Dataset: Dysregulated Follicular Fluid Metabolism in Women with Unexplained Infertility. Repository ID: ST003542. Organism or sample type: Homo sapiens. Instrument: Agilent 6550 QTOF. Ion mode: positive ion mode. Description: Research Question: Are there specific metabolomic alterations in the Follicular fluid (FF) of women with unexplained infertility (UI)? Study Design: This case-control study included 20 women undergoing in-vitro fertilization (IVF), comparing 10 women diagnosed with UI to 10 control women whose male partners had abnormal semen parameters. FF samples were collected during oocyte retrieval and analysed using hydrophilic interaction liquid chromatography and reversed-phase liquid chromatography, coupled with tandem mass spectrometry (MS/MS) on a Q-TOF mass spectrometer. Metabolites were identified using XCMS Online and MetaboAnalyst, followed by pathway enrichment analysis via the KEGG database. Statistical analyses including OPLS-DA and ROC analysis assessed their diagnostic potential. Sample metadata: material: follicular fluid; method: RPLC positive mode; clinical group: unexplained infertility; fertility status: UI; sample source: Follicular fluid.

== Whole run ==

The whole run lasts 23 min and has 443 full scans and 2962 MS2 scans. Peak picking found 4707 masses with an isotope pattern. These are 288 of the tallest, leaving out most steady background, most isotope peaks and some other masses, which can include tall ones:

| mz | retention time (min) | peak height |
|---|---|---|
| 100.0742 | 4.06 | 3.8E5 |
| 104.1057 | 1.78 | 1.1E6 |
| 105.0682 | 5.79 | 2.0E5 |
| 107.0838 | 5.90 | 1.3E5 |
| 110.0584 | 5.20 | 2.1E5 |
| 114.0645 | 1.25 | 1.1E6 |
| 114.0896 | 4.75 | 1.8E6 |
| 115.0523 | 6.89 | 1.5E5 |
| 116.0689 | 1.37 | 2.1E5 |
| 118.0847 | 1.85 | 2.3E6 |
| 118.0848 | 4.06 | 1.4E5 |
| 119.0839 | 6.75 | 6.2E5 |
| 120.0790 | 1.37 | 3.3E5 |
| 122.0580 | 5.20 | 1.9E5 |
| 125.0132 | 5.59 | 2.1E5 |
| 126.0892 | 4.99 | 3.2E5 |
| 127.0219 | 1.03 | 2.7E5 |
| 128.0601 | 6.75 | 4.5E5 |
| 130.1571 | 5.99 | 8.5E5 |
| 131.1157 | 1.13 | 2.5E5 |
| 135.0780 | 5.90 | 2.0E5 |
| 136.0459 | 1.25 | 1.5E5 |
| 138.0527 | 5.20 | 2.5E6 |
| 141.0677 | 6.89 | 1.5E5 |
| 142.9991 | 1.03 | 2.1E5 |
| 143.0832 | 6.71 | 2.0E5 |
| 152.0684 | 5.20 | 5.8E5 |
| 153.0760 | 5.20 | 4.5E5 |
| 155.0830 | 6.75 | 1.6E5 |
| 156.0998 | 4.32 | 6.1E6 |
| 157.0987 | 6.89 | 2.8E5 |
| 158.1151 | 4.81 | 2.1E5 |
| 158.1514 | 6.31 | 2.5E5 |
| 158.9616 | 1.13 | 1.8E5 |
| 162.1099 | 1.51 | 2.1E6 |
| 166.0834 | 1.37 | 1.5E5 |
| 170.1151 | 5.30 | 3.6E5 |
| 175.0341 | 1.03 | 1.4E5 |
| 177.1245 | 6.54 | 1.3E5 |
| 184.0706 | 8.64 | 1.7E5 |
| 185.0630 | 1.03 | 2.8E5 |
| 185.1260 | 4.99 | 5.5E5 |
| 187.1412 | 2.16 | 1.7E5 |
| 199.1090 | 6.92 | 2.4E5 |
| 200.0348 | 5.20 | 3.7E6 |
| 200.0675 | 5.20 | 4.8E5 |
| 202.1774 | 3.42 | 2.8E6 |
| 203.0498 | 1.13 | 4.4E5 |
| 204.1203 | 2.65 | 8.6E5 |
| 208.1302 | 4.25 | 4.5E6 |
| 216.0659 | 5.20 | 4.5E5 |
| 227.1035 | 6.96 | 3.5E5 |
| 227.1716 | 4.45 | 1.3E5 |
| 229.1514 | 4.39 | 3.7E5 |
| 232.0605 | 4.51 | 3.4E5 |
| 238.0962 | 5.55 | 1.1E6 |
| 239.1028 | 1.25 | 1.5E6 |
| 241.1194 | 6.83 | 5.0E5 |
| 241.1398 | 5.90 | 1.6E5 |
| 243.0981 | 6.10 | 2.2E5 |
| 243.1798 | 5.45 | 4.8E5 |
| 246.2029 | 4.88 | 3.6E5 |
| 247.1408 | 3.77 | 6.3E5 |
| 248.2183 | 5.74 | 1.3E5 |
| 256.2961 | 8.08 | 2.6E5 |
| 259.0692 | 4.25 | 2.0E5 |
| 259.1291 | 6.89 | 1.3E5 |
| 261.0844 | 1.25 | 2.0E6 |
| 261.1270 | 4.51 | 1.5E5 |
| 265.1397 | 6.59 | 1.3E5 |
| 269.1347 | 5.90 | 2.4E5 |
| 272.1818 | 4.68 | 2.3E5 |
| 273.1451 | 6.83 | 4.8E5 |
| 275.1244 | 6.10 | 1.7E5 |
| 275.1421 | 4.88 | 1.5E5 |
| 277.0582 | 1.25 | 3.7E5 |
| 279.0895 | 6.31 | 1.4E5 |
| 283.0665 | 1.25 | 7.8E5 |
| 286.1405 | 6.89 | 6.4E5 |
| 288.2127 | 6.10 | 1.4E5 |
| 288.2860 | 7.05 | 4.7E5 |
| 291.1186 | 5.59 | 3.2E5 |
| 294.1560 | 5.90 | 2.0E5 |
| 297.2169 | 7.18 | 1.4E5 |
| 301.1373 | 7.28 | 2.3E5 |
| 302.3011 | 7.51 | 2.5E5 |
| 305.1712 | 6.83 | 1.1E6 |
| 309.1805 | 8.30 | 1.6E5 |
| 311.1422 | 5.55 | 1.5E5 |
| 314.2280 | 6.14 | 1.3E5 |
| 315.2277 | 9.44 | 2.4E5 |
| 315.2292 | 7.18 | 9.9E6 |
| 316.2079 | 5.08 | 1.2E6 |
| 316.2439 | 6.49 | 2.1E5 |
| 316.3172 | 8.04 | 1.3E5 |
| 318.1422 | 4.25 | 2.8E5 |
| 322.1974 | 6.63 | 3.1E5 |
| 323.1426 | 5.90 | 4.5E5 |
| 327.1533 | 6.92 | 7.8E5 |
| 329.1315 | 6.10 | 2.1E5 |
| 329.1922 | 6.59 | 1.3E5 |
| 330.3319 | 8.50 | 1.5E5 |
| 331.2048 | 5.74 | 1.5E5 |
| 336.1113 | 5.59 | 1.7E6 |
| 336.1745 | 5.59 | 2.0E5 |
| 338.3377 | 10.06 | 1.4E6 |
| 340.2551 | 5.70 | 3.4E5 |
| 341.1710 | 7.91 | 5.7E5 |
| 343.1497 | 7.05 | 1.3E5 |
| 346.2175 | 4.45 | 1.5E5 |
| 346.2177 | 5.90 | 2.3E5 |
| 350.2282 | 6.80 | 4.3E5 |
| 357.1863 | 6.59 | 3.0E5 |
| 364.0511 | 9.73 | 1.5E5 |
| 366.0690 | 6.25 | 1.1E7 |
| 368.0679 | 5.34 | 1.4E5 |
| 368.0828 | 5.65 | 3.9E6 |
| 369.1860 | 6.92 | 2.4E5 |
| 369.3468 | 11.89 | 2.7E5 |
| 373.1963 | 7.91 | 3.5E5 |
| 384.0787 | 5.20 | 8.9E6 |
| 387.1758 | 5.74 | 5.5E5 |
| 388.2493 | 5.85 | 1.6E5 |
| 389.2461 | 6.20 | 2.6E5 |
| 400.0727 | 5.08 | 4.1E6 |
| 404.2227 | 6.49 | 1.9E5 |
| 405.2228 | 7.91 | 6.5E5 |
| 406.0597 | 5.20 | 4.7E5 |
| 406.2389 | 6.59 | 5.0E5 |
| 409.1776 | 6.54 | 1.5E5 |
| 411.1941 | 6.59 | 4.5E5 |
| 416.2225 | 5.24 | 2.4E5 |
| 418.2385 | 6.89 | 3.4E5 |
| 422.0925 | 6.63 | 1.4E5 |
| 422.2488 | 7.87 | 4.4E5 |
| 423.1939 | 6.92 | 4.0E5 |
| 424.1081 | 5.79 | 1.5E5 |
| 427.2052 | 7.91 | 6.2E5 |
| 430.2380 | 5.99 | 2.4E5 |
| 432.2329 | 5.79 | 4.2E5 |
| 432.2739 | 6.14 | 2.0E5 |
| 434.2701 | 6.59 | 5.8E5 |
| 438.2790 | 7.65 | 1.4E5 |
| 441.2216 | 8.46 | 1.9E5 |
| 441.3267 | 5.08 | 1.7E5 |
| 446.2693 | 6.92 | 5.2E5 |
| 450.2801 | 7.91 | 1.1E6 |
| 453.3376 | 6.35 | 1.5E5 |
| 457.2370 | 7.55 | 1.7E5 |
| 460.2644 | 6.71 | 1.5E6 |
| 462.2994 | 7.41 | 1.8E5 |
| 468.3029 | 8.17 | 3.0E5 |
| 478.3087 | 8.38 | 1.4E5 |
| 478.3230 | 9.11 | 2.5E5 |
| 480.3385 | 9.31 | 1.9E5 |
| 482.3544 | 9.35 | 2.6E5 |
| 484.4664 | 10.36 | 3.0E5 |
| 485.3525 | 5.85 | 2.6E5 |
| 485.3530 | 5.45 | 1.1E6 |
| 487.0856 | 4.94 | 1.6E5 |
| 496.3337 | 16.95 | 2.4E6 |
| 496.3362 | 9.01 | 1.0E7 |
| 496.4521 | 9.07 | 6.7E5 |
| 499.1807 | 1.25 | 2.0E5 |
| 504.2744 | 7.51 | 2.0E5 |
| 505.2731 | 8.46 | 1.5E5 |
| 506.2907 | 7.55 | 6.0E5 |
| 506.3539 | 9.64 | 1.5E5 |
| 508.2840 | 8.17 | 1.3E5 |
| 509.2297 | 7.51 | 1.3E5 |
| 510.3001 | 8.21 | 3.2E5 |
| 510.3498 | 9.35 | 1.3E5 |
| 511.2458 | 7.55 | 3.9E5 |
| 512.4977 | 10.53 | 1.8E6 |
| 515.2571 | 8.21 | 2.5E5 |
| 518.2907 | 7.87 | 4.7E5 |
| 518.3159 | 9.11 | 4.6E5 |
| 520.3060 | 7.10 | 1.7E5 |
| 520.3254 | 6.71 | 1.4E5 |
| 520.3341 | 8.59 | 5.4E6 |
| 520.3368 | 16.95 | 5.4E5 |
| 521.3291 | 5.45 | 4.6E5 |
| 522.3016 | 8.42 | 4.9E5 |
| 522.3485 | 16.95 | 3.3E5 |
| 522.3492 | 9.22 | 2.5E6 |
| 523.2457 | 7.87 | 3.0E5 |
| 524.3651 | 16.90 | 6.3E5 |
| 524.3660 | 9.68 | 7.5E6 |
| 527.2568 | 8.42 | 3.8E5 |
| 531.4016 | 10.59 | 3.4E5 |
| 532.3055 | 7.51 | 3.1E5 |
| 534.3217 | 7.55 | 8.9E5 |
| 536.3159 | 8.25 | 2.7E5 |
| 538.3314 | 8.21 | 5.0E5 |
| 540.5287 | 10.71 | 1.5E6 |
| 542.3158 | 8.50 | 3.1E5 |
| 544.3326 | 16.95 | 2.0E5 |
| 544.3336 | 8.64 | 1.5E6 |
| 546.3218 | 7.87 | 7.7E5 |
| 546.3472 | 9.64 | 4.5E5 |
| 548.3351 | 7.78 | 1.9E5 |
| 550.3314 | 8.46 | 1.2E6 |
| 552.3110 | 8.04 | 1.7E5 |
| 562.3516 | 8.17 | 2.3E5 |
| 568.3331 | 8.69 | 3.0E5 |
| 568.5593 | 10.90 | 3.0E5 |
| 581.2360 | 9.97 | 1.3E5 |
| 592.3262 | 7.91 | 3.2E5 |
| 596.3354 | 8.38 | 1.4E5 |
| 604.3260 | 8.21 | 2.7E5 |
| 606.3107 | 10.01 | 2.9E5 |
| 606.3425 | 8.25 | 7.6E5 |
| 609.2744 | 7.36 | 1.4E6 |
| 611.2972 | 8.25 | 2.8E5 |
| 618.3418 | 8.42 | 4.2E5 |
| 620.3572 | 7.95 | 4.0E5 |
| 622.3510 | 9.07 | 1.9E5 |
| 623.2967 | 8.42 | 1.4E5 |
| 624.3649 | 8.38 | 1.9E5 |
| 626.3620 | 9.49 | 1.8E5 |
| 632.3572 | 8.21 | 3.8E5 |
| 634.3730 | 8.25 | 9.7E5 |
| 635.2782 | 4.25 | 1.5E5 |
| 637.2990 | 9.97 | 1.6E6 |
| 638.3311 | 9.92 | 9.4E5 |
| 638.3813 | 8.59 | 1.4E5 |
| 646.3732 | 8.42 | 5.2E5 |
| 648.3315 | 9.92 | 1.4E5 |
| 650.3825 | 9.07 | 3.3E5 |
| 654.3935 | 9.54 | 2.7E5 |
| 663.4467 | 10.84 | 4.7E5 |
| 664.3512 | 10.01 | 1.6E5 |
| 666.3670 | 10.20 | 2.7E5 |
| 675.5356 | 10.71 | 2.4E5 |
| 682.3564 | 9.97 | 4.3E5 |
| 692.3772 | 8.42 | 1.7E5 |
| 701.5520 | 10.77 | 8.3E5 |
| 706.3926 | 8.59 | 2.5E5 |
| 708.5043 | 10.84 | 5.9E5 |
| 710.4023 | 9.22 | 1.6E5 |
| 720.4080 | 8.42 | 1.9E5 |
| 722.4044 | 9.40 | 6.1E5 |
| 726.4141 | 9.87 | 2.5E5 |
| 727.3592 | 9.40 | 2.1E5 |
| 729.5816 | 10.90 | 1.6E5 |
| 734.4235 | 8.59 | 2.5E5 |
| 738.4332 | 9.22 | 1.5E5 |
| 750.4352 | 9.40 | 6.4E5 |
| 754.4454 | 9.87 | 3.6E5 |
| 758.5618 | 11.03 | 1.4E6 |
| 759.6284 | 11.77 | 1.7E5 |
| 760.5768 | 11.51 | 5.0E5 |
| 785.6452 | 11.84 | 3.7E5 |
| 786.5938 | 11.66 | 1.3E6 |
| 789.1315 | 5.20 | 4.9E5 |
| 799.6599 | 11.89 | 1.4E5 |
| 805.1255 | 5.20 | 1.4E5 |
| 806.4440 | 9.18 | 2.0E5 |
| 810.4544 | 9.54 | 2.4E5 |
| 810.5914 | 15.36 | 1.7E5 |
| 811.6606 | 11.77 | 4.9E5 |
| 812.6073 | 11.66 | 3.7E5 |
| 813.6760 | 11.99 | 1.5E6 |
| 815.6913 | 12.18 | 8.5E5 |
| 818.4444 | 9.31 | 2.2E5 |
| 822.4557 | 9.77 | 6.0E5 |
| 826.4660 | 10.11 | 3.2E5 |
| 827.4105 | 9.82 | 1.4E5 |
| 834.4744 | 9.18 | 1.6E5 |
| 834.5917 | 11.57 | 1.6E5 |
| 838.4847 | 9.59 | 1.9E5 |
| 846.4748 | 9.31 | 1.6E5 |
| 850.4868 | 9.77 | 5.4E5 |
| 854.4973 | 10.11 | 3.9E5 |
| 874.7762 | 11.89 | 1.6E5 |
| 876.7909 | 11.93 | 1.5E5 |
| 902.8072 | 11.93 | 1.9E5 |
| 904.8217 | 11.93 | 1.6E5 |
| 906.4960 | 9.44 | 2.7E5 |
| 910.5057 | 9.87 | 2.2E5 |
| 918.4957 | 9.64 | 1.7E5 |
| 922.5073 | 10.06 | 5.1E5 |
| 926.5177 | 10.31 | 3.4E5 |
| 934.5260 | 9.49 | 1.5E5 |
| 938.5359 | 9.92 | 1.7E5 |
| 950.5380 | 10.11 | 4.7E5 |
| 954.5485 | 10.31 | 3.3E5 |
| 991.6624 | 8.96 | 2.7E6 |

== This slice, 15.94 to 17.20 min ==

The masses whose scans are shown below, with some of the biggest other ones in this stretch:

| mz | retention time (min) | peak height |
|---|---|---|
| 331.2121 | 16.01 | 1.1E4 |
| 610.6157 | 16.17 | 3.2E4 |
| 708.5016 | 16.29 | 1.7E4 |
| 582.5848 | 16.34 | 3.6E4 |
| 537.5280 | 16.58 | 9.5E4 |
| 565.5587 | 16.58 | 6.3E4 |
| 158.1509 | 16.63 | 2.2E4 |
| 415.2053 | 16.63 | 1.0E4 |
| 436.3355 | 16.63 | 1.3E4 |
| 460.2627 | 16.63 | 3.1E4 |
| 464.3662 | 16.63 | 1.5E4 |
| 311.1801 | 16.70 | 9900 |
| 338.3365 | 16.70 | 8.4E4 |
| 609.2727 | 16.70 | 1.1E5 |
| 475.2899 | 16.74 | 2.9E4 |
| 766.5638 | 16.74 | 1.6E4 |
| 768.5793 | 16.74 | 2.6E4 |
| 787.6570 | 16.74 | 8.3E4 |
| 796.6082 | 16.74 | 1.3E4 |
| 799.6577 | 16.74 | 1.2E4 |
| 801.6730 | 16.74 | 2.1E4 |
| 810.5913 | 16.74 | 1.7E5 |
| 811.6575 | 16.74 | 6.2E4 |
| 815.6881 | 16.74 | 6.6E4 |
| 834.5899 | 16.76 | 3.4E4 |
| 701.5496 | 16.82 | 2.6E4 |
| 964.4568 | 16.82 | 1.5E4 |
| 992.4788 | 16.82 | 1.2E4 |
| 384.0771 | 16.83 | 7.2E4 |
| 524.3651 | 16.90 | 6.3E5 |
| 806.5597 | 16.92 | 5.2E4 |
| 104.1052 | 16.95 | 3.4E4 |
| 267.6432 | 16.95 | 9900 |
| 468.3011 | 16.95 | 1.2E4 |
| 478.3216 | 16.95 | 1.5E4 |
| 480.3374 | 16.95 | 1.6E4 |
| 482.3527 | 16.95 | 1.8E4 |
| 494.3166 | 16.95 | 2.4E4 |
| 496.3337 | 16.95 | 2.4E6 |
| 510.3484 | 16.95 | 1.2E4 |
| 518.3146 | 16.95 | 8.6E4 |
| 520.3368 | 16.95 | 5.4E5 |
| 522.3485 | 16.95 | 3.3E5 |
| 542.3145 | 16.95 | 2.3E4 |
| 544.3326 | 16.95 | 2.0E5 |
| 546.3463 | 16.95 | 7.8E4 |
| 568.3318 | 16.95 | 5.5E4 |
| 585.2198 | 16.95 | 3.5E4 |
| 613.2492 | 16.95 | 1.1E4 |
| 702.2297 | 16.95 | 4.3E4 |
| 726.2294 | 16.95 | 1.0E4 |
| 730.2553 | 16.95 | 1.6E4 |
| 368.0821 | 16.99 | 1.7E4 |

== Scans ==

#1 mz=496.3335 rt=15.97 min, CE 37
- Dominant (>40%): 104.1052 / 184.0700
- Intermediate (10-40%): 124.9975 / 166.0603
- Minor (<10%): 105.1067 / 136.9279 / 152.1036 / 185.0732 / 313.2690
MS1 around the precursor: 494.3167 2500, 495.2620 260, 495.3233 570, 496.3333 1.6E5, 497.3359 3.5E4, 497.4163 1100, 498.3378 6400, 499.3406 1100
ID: Composition C24H51NO7P+; not identified further. A better scan would help confirm this.

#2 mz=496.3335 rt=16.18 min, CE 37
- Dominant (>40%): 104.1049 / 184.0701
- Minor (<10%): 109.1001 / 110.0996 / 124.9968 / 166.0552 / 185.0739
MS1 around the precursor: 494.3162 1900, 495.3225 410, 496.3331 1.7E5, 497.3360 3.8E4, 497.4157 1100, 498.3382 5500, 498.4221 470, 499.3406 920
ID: Composition C24H51NO7P+; not identified further. A better scan would help confirm this.

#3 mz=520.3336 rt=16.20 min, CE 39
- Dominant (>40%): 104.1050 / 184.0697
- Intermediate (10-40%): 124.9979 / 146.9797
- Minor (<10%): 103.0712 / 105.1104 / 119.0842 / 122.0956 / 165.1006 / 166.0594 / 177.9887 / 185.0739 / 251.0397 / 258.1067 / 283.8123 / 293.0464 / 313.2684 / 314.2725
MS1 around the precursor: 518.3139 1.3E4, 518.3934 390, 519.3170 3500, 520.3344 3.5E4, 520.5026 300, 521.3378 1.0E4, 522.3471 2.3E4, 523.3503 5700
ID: Composition C26H51NO7P+; not identified further. A better scan would help confirm this.

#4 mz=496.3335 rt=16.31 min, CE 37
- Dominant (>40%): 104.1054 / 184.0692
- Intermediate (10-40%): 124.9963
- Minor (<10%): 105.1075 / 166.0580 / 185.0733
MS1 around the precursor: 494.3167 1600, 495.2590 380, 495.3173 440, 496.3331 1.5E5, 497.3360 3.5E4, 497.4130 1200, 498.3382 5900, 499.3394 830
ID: Composition C24H51NO7P+; not identified further. A better scan would help confirm this.

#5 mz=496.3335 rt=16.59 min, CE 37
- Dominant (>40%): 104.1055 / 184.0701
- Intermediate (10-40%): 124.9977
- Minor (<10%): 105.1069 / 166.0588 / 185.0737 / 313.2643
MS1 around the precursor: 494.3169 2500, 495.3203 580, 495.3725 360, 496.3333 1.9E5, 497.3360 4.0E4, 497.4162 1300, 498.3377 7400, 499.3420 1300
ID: Composition C24H51NO7P+; not identified further. A better scan would help confirm this.

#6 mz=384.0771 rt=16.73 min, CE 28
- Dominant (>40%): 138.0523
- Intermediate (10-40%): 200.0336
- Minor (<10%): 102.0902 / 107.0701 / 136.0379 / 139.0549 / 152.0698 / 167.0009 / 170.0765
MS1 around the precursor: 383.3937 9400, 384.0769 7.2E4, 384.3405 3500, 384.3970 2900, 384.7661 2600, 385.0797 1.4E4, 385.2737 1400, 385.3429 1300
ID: Composition C16H16F2N3O4S+; not identified further.

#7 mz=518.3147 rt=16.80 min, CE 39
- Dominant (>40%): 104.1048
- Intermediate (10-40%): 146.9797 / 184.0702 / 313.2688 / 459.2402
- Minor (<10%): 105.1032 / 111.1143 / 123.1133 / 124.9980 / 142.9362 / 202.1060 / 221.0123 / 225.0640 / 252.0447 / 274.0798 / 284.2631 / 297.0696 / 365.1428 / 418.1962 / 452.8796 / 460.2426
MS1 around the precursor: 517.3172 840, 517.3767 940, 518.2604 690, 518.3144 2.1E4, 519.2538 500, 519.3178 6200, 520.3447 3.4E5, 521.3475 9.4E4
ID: Composition C24H50NNaO7P+; not identified further. A better scan would help confirm this. Some main peaks are unassigned, so the spectrum may be mixed.

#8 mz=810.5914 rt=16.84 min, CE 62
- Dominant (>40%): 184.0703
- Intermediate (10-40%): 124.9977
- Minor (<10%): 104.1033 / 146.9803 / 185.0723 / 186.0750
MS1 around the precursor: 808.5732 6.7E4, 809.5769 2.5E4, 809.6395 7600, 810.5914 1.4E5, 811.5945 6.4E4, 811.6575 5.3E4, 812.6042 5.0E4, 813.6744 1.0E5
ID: Composition C46H85NO8P+; not identified further. A better scan would help confirm this.

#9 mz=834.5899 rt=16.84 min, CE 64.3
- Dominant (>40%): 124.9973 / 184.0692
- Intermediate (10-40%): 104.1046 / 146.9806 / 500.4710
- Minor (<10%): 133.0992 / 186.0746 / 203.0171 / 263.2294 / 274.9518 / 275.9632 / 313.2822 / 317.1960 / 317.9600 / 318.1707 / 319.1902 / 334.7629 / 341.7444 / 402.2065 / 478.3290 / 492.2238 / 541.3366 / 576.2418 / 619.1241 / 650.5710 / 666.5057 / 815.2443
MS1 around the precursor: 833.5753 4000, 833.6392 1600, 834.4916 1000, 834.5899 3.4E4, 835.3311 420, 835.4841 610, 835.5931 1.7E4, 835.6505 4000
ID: Tentative composition C48H85NO8P+. A better scan would help confirm this.

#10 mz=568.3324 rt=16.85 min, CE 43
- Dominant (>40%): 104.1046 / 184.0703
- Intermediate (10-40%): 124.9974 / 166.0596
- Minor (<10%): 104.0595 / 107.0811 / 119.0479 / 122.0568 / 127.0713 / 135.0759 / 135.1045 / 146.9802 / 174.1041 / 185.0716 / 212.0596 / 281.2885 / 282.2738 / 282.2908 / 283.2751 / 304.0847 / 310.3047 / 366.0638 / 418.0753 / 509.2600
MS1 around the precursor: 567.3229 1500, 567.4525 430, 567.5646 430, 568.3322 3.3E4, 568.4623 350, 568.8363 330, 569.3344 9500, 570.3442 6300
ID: Composition C28H52NNaO7P+; not identified further. Another ion of the same compound would help confirm this.

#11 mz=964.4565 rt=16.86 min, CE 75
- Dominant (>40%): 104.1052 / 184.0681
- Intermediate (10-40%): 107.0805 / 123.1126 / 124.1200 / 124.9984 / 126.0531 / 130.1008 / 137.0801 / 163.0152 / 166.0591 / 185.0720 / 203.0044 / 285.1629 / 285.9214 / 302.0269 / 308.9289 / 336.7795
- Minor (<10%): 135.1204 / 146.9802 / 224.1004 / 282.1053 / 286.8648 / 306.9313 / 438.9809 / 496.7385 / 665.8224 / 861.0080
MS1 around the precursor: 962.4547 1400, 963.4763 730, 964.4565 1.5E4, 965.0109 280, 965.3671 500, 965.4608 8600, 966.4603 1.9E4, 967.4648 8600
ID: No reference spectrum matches. No confident formula. Small ions: 107.0805 C3H11N2O2+, 104.1052 C5H14NO+.

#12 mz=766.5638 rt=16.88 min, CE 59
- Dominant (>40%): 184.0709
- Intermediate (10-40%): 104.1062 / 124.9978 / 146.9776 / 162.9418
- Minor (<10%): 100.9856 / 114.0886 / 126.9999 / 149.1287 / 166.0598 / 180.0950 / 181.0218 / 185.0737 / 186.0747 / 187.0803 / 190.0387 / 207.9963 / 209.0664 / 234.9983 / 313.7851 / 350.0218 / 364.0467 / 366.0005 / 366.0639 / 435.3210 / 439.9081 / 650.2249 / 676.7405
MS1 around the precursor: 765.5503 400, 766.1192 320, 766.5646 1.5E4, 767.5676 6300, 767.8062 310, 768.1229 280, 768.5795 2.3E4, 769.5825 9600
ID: Composition C44H81NO7P+; not identified further. (p = 0.93) Class: Glycerophospholipids. A better scan would help confirm this.

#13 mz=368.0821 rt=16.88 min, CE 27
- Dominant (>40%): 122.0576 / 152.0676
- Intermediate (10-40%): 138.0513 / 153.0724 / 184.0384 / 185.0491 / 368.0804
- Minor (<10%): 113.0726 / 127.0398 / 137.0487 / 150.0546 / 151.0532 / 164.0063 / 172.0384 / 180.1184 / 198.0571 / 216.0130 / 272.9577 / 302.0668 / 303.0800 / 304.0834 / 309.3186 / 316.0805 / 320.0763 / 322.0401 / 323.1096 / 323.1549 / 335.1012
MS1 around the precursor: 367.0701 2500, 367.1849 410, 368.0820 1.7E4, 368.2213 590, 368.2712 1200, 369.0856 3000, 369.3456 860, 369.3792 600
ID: Composition C16H16F2N3O3S+; not identified further.

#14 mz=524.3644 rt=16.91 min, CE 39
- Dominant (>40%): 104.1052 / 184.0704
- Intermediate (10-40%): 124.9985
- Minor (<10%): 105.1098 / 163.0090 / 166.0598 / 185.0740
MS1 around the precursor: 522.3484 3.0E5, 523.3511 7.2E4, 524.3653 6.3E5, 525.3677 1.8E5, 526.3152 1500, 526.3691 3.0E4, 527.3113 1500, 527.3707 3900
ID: Lipid: LPC 18:0 (C26H54NO7P, [M+H]+).

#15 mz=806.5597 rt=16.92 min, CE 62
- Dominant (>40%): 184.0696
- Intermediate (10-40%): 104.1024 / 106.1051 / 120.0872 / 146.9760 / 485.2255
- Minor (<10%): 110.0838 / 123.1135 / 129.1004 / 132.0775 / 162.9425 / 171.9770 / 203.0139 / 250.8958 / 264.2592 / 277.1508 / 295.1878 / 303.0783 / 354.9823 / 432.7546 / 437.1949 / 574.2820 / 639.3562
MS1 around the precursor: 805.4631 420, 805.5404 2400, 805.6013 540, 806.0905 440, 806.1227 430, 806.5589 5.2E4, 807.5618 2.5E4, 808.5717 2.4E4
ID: Composition C46H81NO8P+; not identified further. A better scan would help confirm this.

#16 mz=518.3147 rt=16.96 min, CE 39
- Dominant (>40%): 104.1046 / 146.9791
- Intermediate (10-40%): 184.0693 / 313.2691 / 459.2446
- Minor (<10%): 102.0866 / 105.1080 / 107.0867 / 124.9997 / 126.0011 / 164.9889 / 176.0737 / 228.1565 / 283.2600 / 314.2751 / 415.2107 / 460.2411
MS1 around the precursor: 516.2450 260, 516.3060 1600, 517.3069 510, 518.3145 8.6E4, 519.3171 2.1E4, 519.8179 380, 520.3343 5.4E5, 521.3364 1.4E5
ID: Composition C24H50NNaO7P+; not identified further.

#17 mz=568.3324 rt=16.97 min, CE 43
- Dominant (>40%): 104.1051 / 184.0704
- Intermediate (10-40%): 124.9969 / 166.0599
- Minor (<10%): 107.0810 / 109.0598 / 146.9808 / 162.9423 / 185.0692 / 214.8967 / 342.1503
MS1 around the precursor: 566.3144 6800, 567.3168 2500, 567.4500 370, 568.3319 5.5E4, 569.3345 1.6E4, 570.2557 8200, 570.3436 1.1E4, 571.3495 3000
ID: Elutes with scan 14, and together they fit one molecule, C26H54NO7P, as [M+H]+ there and [M+2Na-H]+ here. From this scan alone: Composition C28H52NNaO7P+; not identified further. Another ion of the same compound would help confirm this.

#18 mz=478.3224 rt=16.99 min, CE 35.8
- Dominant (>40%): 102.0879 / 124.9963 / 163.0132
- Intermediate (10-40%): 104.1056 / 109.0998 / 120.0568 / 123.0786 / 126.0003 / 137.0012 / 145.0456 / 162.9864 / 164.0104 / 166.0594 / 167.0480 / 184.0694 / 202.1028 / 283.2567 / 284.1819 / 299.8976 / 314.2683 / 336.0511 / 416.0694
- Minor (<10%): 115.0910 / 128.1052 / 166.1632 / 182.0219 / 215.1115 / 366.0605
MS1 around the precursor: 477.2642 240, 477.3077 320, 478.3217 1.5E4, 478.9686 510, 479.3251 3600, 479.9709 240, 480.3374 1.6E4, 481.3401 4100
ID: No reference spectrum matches. No confident formula. Small ions: 109.0998 C8H13+, 104.1056 C5H14NO+.

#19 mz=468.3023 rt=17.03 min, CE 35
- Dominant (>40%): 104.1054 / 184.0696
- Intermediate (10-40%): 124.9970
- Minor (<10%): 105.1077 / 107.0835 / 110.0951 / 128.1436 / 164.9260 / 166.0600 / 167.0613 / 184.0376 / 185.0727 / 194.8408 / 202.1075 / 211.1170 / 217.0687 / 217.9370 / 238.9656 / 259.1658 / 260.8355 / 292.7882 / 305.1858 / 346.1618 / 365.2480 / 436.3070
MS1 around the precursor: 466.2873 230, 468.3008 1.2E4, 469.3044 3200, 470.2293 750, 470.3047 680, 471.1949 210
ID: Composition C22H47NO7P+; not identified further. A better scan would help confirm this.

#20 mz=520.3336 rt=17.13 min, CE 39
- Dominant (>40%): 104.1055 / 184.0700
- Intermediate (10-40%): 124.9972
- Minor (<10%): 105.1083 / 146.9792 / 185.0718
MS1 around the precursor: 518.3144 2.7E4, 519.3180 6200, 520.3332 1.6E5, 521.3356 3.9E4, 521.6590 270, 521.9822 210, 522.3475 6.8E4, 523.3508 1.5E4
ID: Tentative composition C26H51NO7P+. Another ion of the same compound would help confirm this.

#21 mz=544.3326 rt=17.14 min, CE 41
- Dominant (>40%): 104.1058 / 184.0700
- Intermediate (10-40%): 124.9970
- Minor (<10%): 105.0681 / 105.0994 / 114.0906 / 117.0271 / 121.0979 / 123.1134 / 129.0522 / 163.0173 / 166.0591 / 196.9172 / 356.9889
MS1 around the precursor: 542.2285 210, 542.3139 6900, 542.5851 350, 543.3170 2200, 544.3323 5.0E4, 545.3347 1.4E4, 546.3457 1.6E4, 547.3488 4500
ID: Tentative composition C26H52NNaO7P+. Another ion of the same compound would help confirm this. (p = 0.85)

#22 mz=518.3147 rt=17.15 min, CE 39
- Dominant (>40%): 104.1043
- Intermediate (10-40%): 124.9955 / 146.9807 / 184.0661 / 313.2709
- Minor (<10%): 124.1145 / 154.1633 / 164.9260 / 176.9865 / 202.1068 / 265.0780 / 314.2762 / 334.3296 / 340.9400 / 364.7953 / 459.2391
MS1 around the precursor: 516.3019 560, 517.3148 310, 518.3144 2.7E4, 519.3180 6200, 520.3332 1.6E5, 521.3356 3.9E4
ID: Composition C24H50NNaO7P+; not identified further. Another ion of the same compound would help confirm this. Some main peaks are unassigned, so the spectrum may be mixed.

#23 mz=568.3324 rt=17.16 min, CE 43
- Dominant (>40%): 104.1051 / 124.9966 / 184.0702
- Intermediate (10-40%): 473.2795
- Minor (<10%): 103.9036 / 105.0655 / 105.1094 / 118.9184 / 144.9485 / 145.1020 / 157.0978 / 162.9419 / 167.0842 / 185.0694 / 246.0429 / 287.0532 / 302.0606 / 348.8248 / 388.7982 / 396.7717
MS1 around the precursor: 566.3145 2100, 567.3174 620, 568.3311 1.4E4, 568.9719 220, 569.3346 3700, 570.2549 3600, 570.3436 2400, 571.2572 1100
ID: This mass peaks at the same time as that of scan 14, and together they fit one molecule, C26H54NO7P, as [M+H]+ there and [M+2Na-H]+ here. Without that clue: Tentative composition C28H52NNaO7P+. Another ion of the same compound would help confirm this.

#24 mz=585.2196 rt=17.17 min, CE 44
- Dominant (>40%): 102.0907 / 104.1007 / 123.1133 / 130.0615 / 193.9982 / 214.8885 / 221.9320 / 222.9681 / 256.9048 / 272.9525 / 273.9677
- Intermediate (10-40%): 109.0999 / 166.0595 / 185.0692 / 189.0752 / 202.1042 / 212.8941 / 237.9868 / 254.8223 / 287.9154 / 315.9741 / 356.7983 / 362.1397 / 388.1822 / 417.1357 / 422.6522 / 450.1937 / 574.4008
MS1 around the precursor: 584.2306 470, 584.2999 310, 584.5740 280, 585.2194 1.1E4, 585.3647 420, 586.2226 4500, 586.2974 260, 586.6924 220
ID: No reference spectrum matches. No confident formula. Small ions: 109.0999 C8H13+, 102.0907 C5H12NO+.

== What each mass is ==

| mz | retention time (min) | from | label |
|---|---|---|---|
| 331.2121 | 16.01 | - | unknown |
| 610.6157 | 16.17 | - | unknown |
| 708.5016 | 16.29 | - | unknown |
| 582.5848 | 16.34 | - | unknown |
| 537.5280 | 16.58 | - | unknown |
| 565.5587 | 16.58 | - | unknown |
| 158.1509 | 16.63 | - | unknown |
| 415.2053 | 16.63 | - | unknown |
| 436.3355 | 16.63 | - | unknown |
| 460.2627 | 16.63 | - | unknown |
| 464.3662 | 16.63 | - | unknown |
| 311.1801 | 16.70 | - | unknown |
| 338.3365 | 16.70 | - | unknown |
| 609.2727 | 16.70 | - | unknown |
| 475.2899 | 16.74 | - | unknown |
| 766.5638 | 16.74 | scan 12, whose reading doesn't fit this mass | unknown |
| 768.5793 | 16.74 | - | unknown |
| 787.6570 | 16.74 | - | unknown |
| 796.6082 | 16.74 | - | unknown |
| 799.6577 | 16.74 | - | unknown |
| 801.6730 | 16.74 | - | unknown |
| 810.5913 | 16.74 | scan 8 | probably C46H85NO8P+ |
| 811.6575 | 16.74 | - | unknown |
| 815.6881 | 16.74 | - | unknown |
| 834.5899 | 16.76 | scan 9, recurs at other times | tentatively C48H85NO8P+ (perhaps background, or a peak's tail) |
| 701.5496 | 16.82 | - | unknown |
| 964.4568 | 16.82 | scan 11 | unknown |
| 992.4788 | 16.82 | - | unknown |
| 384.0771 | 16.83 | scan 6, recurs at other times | probably C16H16F2N3O4S+ (perhaps background, or a peak's tail) |
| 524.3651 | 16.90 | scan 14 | LPC 18:0, C26H54NO7P [M+H]+ |
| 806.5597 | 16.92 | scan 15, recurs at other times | probably C46H81NO8P+ (perhaps background, or a peak's tail) |
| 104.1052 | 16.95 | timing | probably an in-source fragment of the molecule that gives 524.3651 (LPC 18:0) |
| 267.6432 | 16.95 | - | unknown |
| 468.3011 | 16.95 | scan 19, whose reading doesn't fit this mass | unknown |
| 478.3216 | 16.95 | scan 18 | unknown |
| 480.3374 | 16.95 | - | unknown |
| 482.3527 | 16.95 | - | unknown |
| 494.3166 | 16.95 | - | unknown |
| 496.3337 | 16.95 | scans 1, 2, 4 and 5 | probably C24H51NO7P+ |
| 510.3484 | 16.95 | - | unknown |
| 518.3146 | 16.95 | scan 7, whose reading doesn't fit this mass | unknown |
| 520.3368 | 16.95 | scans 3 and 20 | probably C26H51NO7P+ |
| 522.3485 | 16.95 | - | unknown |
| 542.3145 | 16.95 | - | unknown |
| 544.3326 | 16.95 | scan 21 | tentatively C26H52NNaO7P+ |
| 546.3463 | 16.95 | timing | probably [M+Na]+ of the molecule that gives 524.3651 (LPC 18:0) |
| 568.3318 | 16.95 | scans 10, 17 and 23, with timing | probably C28H52NNaO7P+, though it may just be [M+2Na-H]+ of the molecule that gives 524.3651 (LPC 18:0) |
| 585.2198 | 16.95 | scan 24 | unknown |
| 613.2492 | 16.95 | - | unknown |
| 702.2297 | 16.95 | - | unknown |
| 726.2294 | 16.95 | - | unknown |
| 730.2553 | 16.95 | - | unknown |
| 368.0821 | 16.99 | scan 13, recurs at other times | probably C16H16F2N3O3S+ (perhaps background, or a peak's tail) |

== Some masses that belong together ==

- At 16.90 min, 3 masses probably come from one molecule, LPC 18:0 (C26H54NO7P): 524.3651 [M+H]+, 546.3463 [M+Na]+ and 104.1052 fragment.